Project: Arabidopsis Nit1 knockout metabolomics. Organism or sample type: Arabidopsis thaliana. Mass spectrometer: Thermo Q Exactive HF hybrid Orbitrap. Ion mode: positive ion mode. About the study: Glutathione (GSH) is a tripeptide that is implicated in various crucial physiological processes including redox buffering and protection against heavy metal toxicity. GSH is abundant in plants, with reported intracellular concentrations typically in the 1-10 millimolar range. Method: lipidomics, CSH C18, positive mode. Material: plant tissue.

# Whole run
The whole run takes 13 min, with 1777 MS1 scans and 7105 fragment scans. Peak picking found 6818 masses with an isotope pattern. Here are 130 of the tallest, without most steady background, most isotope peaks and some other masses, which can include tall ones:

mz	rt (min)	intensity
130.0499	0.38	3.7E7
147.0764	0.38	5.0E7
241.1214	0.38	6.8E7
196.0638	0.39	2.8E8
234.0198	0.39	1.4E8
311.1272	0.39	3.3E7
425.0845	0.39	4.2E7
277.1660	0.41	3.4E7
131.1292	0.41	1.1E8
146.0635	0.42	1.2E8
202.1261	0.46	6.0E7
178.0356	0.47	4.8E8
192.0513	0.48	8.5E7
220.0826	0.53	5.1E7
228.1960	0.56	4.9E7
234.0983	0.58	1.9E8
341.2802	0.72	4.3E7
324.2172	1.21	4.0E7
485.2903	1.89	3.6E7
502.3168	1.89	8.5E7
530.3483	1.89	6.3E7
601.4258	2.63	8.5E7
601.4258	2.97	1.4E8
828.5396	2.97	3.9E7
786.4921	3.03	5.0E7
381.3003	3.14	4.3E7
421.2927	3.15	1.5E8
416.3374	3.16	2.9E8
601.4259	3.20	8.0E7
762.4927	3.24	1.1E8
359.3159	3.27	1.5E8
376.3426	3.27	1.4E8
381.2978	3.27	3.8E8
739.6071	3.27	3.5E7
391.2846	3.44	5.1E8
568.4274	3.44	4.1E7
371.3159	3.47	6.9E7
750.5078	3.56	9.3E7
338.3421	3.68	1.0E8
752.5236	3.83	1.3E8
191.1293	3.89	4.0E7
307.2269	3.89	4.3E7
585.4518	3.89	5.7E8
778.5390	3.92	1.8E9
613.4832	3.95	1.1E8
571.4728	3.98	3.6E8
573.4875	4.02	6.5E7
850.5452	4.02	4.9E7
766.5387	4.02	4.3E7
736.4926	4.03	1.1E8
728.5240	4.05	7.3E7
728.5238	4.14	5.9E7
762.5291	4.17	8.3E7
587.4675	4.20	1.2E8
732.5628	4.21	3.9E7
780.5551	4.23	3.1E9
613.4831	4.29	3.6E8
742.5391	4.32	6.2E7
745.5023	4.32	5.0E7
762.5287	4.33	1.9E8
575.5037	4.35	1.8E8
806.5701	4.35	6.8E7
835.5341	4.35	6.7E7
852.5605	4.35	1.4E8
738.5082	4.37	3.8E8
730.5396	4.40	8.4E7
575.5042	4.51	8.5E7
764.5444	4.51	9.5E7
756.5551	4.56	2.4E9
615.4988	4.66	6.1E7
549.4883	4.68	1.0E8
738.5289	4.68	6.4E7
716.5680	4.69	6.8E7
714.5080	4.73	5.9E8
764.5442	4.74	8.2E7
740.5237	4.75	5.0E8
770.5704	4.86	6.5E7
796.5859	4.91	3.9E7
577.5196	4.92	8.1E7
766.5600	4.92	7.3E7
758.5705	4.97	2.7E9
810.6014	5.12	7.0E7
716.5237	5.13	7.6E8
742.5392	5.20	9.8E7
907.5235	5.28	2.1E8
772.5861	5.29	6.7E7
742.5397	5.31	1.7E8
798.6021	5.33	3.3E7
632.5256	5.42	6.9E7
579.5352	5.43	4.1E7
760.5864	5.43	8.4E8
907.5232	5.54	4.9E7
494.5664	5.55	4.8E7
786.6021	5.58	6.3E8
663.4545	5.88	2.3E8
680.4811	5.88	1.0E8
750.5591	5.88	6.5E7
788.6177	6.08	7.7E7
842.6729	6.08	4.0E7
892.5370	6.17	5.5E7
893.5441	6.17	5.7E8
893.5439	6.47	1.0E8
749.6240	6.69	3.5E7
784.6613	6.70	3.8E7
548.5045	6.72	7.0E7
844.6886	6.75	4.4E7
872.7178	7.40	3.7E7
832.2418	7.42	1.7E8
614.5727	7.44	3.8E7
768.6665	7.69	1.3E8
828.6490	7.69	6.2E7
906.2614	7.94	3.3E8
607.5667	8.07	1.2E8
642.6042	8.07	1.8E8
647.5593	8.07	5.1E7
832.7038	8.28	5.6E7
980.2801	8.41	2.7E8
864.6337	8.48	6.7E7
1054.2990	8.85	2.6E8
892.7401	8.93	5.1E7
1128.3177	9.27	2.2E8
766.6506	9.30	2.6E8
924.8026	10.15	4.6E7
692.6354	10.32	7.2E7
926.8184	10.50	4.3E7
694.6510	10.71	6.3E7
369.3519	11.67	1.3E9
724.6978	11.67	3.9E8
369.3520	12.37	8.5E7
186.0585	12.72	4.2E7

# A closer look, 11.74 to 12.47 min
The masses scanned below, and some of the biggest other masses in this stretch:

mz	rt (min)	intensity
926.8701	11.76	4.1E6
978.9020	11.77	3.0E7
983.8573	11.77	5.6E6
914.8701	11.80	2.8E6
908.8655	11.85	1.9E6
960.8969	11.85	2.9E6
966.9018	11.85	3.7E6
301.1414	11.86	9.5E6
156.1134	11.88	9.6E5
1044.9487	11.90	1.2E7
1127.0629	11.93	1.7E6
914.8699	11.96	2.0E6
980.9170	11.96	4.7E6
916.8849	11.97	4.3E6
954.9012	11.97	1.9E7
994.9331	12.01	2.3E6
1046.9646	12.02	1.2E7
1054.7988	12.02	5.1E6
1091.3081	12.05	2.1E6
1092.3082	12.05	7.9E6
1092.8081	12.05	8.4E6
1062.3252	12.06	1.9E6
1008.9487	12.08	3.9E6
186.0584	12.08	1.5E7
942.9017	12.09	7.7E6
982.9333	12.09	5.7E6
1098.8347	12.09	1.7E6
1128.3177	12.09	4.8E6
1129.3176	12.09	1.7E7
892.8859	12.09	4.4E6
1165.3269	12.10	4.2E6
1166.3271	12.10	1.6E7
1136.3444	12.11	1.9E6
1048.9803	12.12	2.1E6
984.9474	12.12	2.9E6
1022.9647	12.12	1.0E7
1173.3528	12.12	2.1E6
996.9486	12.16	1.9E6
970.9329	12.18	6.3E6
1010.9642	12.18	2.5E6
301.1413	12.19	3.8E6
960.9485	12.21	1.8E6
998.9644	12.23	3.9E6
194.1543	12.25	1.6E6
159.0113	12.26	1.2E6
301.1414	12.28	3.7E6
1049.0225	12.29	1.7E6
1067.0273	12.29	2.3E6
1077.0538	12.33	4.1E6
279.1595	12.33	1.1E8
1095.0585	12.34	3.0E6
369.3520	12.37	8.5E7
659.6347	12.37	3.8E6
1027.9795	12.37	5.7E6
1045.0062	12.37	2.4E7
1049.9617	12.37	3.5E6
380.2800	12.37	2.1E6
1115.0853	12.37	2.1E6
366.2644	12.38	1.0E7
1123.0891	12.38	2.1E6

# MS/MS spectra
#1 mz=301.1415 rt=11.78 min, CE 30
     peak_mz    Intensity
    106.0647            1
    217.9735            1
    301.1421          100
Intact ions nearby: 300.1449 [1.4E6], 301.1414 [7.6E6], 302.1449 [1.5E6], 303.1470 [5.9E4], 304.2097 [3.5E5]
Composition C16H22NaO4+; not identified further. This ion alone may not settle the call.

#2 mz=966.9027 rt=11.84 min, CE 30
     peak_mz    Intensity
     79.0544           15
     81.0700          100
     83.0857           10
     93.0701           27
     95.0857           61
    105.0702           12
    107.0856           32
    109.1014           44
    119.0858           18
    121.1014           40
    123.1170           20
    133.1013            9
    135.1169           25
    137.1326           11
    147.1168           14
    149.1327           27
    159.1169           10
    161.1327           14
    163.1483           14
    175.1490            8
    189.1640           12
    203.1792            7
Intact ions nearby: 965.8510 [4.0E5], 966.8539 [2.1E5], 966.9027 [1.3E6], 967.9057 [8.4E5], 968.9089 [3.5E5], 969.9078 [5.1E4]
Fragments with one fitting formula: 163.1483 C12H19+, 161.1327 C12H17+, 159.1169 C12H15+, 149.1327 C11H17+, 147.1168 C11H15+, 137.1326 C10H17+, 135.1169 C10H15+, 133.1013 C10H13+, 123.1170 C9H15+, 121.1014 C9H13+, 119.0858 C9H11+, 109.1014 C8H13+, 107.0856 C8H11+, 105.0702 C8H9+, 95.0857 C7H11+, 93.0701 C7H9+, 83.0857 C6H11+, 81.0700 C6H9+, 79.0544 C6H7+.

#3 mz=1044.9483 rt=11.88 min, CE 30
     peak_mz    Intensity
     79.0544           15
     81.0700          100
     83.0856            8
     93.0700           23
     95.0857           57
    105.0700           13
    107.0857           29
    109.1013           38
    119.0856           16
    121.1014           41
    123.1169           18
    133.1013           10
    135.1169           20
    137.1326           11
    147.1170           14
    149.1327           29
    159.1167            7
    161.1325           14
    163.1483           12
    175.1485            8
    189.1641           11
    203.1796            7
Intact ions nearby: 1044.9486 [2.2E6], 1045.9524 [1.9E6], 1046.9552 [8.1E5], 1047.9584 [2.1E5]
Fragments with one fitting formula: 163.1483 C12H19+, 161.1325 C12H17+, 159.1167 C12H15+, 149.1327 C11H17+, 147.1170 C11H15+, 137.1326 C10H17+, 135.1169 C10H15+, 133.1013 C10H13+, 123.1169 C9H15+, 121.1014 C9H13+, 119.0856 C9H11+, 109.1013 C8H13+, 107.0857 C8H11+, 105.0700 C8H9+, 95.0857 C7H11+, 93.0700 C7H9+, 83.0856 C6H11+, 81.0700 C6H9+, 79.0544 C6H7+.

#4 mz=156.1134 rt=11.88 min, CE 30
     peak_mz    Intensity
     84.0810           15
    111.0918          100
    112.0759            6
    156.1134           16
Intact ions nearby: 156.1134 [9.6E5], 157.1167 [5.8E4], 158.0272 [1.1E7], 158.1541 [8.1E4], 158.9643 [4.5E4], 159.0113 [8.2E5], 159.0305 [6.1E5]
C7H14N3O+; most likely C7H13N3O as [M+H]+. No structure assigned.
Peaks: 156.1134: C7H14N3O+ (precursor); 112.0759: C6H10NO+ (CH4N2 lost); 111.0918: C6H11N2+ (CH3NO lost); 84.0810: C5H10N+ (C2H4N2O lost)

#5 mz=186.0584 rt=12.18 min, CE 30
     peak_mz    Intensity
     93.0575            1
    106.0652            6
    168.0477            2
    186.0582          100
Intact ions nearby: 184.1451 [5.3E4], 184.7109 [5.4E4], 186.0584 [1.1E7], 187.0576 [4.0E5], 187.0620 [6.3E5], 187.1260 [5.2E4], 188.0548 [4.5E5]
Tentative composition C8H12NO2S+. The call may need more than this one scan.
Peaks: 186.0582: C8H12NO2S+ (precursor); 168.0477: C8H10NOS+ (H2O lost); 106.0652: C7H8N+ (CH4O2S lost); 93.0575: C6H7N+•

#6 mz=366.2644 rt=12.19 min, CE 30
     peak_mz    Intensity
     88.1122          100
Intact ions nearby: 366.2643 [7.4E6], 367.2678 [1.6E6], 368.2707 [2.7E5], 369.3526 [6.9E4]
Composition C21H36NO4+; not identified further. This scan alone may not settle the call.
Peaks: 88.1122: C5H14N+

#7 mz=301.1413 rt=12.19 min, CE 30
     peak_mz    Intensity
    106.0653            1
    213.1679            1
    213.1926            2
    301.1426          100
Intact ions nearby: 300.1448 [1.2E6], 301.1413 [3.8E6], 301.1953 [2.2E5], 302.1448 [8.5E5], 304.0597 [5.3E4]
Composition C16H22NaO4+; not identified further. This ion alone may not settle the call.

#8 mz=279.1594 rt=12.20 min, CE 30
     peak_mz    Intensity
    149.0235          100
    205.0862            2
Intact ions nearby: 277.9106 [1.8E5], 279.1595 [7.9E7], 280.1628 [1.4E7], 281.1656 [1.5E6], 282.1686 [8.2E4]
Tentatively Dibutyl phthalate, CCCCOC(=O)c1ccccc1C(=O)OCCCC or a related isomer (C16H22O4, [M+H]+). Class: Benzene and substituted derivatives.
Chance of each structure for C16H22O4 [M+H]+: Dibutyl phthalate, CCCCOC(=O)c1ccccc1C(=O)OCCCC: 44%; Diisobutyl phthalate, CC(C)COC(=O)c1ccccc1C(=O)OCC(C)C: 5%; Octyl hydrogen phthalate, CCCCCCCCOC(=O)c1ccccc1C(=O)O: 5%; something else: 46%
Peaks: 149.0235: C8H5O3+

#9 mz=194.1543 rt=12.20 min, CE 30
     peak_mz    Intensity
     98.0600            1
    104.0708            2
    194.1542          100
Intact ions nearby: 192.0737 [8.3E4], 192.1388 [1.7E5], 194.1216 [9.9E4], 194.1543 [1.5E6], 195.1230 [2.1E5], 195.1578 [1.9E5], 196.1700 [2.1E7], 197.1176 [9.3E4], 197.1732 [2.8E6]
Tentative composition C12H20NO+.

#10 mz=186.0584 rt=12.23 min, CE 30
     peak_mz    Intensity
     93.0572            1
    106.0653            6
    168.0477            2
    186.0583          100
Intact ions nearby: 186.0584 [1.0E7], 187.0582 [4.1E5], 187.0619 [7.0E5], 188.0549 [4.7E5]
Tentative composition C8H12NO2S+. The call may need more than this one scan.
Peaks: 186.0583: C8H12NO2S+ (precursor); 168.0477: C8H10NOS+ (H2O lost); 106.0653: C7H8N+ (CH4O2S lost); 93.0572: C6H7N+•

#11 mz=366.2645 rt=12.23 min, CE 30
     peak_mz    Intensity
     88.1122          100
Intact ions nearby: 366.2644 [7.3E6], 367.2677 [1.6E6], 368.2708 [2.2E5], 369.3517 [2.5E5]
Composition C21H36NO4+; not identified further. This scan alone may not settle the call.
Peaks: 88.1122: C5H14N+

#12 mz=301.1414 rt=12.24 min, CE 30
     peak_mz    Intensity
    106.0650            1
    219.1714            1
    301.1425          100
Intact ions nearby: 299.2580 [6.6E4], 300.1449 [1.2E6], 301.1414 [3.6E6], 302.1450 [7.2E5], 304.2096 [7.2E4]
Composition C16H22NaO4+; not identified further. This ion alone may not settle the call.

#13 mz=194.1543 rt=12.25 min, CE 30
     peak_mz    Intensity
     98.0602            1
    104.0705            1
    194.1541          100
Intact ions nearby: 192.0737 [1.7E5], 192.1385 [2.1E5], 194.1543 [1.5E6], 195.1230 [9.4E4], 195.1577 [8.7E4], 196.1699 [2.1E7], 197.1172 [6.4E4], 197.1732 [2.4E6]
Tentative composition C12H20NO+.
Peaks: 194.1541: C12H20NO+ (precursor); 98.0602: C5H8NO+ (C7H12 lost)

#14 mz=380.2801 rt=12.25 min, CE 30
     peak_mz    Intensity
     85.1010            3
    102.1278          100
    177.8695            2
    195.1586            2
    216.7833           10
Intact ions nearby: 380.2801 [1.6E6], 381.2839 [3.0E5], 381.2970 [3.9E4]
Tentative composition C22H38NO4+.
Peaks: 102.1278: C6H16N+

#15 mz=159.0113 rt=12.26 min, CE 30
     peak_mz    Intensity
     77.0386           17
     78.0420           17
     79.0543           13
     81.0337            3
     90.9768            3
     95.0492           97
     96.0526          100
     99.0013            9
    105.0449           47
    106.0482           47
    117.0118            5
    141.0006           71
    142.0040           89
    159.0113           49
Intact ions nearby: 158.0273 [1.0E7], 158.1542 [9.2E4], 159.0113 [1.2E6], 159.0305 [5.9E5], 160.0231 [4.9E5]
Composition C6H7O3S+; not identified further. Much of the strong signal is not assigned to this ion.

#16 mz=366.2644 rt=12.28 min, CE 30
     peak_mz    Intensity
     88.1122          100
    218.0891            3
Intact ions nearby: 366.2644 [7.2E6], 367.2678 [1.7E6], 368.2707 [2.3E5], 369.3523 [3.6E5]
Tentative composition C21H36NO4+.
Peaks: 88.1122: C5H14N+

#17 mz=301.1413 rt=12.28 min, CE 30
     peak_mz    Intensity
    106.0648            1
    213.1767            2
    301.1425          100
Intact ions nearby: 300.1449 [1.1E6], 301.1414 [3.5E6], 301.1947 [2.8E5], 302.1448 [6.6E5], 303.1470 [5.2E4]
Composition C16H22NaO4+; not identified further. This ion alone may not settle the call.

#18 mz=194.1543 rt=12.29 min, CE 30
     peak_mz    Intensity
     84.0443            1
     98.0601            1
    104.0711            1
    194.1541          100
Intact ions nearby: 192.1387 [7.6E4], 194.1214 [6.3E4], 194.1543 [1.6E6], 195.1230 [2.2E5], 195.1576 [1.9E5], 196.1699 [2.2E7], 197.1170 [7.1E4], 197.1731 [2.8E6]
Composition C12H20NO+; not identified further.
Peaks: 194.1541: C12H20NO+ (precursor); 98.0601: C5H8NO+ (C7H12 lost); 84.0443: C4H6NO+

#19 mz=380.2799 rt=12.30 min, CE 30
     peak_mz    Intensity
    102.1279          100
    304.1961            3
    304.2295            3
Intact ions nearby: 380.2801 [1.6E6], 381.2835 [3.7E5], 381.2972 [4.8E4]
Composition C22H38NO4+; not identified further. This scan alone may not settle the call.
Peaks: 102.1279: C6H16N+

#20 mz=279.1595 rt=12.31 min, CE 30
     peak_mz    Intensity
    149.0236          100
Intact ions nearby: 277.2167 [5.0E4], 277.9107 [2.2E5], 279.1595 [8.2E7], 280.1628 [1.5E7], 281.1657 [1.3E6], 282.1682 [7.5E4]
Tentatively Dibutyl phthalate, CCCCOC(=O)c1ccccc1C(=O)OCCCC or a related isomer (C16H22O4, [M+H]+). Class: Benzene and substituted derivatives.
Chance of each structure for C16H22O4 [M+H]+: Dibutyl phthalate, CCCCOC(=O)c1ccccc1C(=O)OCCCC: 44%; Diisobutyl phthalate, CC(C)COC(=O)c1ccccc1C(=O)OCC(C)C: 5%; Octyl hydrogen phthalate, CCCCCCCCOC(=O)c1ccccc1C(=O)O: 5%; something else: 46%
Peaks: 149.0236: C8H5O3+

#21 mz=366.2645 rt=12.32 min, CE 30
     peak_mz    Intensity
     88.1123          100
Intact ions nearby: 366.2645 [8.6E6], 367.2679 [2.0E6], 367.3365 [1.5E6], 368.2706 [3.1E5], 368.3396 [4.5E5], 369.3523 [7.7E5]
Composition C21H36NO4+; not identified further. This scan alone may not settle the call.
Peaks: 88.1123: C5H14N+

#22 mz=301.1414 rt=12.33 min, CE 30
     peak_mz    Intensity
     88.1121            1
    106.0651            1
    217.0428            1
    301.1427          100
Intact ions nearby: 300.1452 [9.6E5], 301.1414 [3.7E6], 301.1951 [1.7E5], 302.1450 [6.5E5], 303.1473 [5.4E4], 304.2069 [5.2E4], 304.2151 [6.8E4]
Composition C16H22NaO4+; not identified further. This ion alone may not settle the call.

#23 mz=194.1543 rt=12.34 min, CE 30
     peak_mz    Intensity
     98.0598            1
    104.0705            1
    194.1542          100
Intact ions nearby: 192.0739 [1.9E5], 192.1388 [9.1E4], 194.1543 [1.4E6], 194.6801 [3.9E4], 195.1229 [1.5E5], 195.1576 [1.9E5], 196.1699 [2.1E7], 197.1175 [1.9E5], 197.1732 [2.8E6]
Tentative composition C12H20NO+.

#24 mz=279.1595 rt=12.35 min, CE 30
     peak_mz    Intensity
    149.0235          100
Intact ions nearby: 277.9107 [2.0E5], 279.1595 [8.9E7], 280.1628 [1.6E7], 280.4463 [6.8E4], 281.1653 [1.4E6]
Tentatively Dibutyl phthalate, CCCCOC(=O)c1ccccc1C(=O)OCCCC or a related isomer (C16H22O4, [M+H]+). Class: Benzene and substituted derivatives.
Chance of each structure for C16H22O4 [M+H]+: Dibutyl phthalate, CCCCOC(=O)c1ccccc1C(=O)OCCCC: 44%; Diisobutyl phthalate, CC(C)COC(=O)c1ccccc1C(=O)OCC(C)C: 5%; Octyl hydrogen phthalate, CCCCCCCCOC(=O)c1ccccc1C(=O)O: 5%; something else: 46%
Peaks: 149.0235: C8H5O3+

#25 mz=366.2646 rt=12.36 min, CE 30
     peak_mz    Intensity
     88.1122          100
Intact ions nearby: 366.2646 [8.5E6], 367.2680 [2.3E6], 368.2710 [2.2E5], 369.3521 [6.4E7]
Composition C21H36NO4+; not identified further. This scan alone may not settle the call.
Peaks: 88.1122: C5H14N+

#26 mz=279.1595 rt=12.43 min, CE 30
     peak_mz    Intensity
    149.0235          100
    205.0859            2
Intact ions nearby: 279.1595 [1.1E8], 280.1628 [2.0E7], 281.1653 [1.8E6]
C16H23O4+; most likely C16H22O4 as [M+H]+. No structure assigned. Class: Benzene and substituted derivatives.
Chance of each structure for C16H22O4 [M+H]+: Dibutyl phthalate, CCCCOC(=O)c1ccccc1C(=O)OCCCC: 44%; Diisobutyl phthalate, CC(C)COC(=O)c1ccccc1C(=O)OCC(C)C: 5%; Octyl hydrogen phthalate, CCCCCCCCOC(=O)c1ccccc1C(=O)O: 4%; something else: 47%
Peaks: 149.0235: C8H5O3+

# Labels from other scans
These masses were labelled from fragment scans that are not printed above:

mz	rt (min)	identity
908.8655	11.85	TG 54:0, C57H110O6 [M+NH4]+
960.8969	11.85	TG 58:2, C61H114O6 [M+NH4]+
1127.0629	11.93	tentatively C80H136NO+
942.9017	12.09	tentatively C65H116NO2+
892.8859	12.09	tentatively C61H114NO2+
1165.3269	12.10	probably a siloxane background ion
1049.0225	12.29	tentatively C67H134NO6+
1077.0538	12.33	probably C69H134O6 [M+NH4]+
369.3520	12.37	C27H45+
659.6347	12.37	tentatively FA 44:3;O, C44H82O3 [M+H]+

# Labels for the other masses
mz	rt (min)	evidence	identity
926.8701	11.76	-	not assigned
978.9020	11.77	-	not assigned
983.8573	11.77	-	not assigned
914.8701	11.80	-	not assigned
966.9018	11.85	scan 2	not assigned
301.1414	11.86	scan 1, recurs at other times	probably C16H22NaO4+ (perhaps background, or a peak's tail)
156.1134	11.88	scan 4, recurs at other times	probably C7H13N3O [M+H]+ (perhaps background, or a peak's tail)
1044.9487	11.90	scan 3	not assigned
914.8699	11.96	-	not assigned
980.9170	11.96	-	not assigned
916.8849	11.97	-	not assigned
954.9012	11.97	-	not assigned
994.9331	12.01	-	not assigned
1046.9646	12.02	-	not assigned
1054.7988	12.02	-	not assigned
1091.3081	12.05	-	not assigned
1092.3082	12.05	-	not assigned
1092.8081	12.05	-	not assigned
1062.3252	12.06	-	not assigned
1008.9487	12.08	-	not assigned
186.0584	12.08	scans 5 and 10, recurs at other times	tentatively C8H12NO2S+ (perhaps background, or a peak's tail)
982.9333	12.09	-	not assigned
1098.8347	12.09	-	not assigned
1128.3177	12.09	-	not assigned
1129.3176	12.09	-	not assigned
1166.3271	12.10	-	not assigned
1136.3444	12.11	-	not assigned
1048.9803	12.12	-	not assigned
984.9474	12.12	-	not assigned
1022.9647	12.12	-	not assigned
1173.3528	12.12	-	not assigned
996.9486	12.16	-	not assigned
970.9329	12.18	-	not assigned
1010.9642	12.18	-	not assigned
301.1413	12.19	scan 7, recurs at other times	probably C16H22NaO4+ (perhaps background, or a peak's tail)
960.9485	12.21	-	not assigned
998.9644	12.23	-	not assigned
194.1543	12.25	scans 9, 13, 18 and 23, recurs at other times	tentatively C12H20NO+ (perhaps background, or a peak's tail)
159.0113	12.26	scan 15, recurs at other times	probably C6H7O3S+ (the spectrum may be mixed) (perhaps background, or a peak's tail)
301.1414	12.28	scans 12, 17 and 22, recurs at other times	probably C16H22NaO4+ (perhaps background, or a peak's tail)
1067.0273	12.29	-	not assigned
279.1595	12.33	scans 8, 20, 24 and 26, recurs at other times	tentatively Dibutyl phthalate or an isomer, C16H22O4 [M+H]+, usually a lab contaminant (perhaps background, or a peak's tail)
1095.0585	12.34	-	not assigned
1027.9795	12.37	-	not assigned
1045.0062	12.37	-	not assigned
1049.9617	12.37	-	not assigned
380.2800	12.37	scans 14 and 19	tentatively C22H38NO4+
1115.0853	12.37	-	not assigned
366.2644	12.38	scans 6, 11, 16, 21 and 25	probably C21H36NO4+
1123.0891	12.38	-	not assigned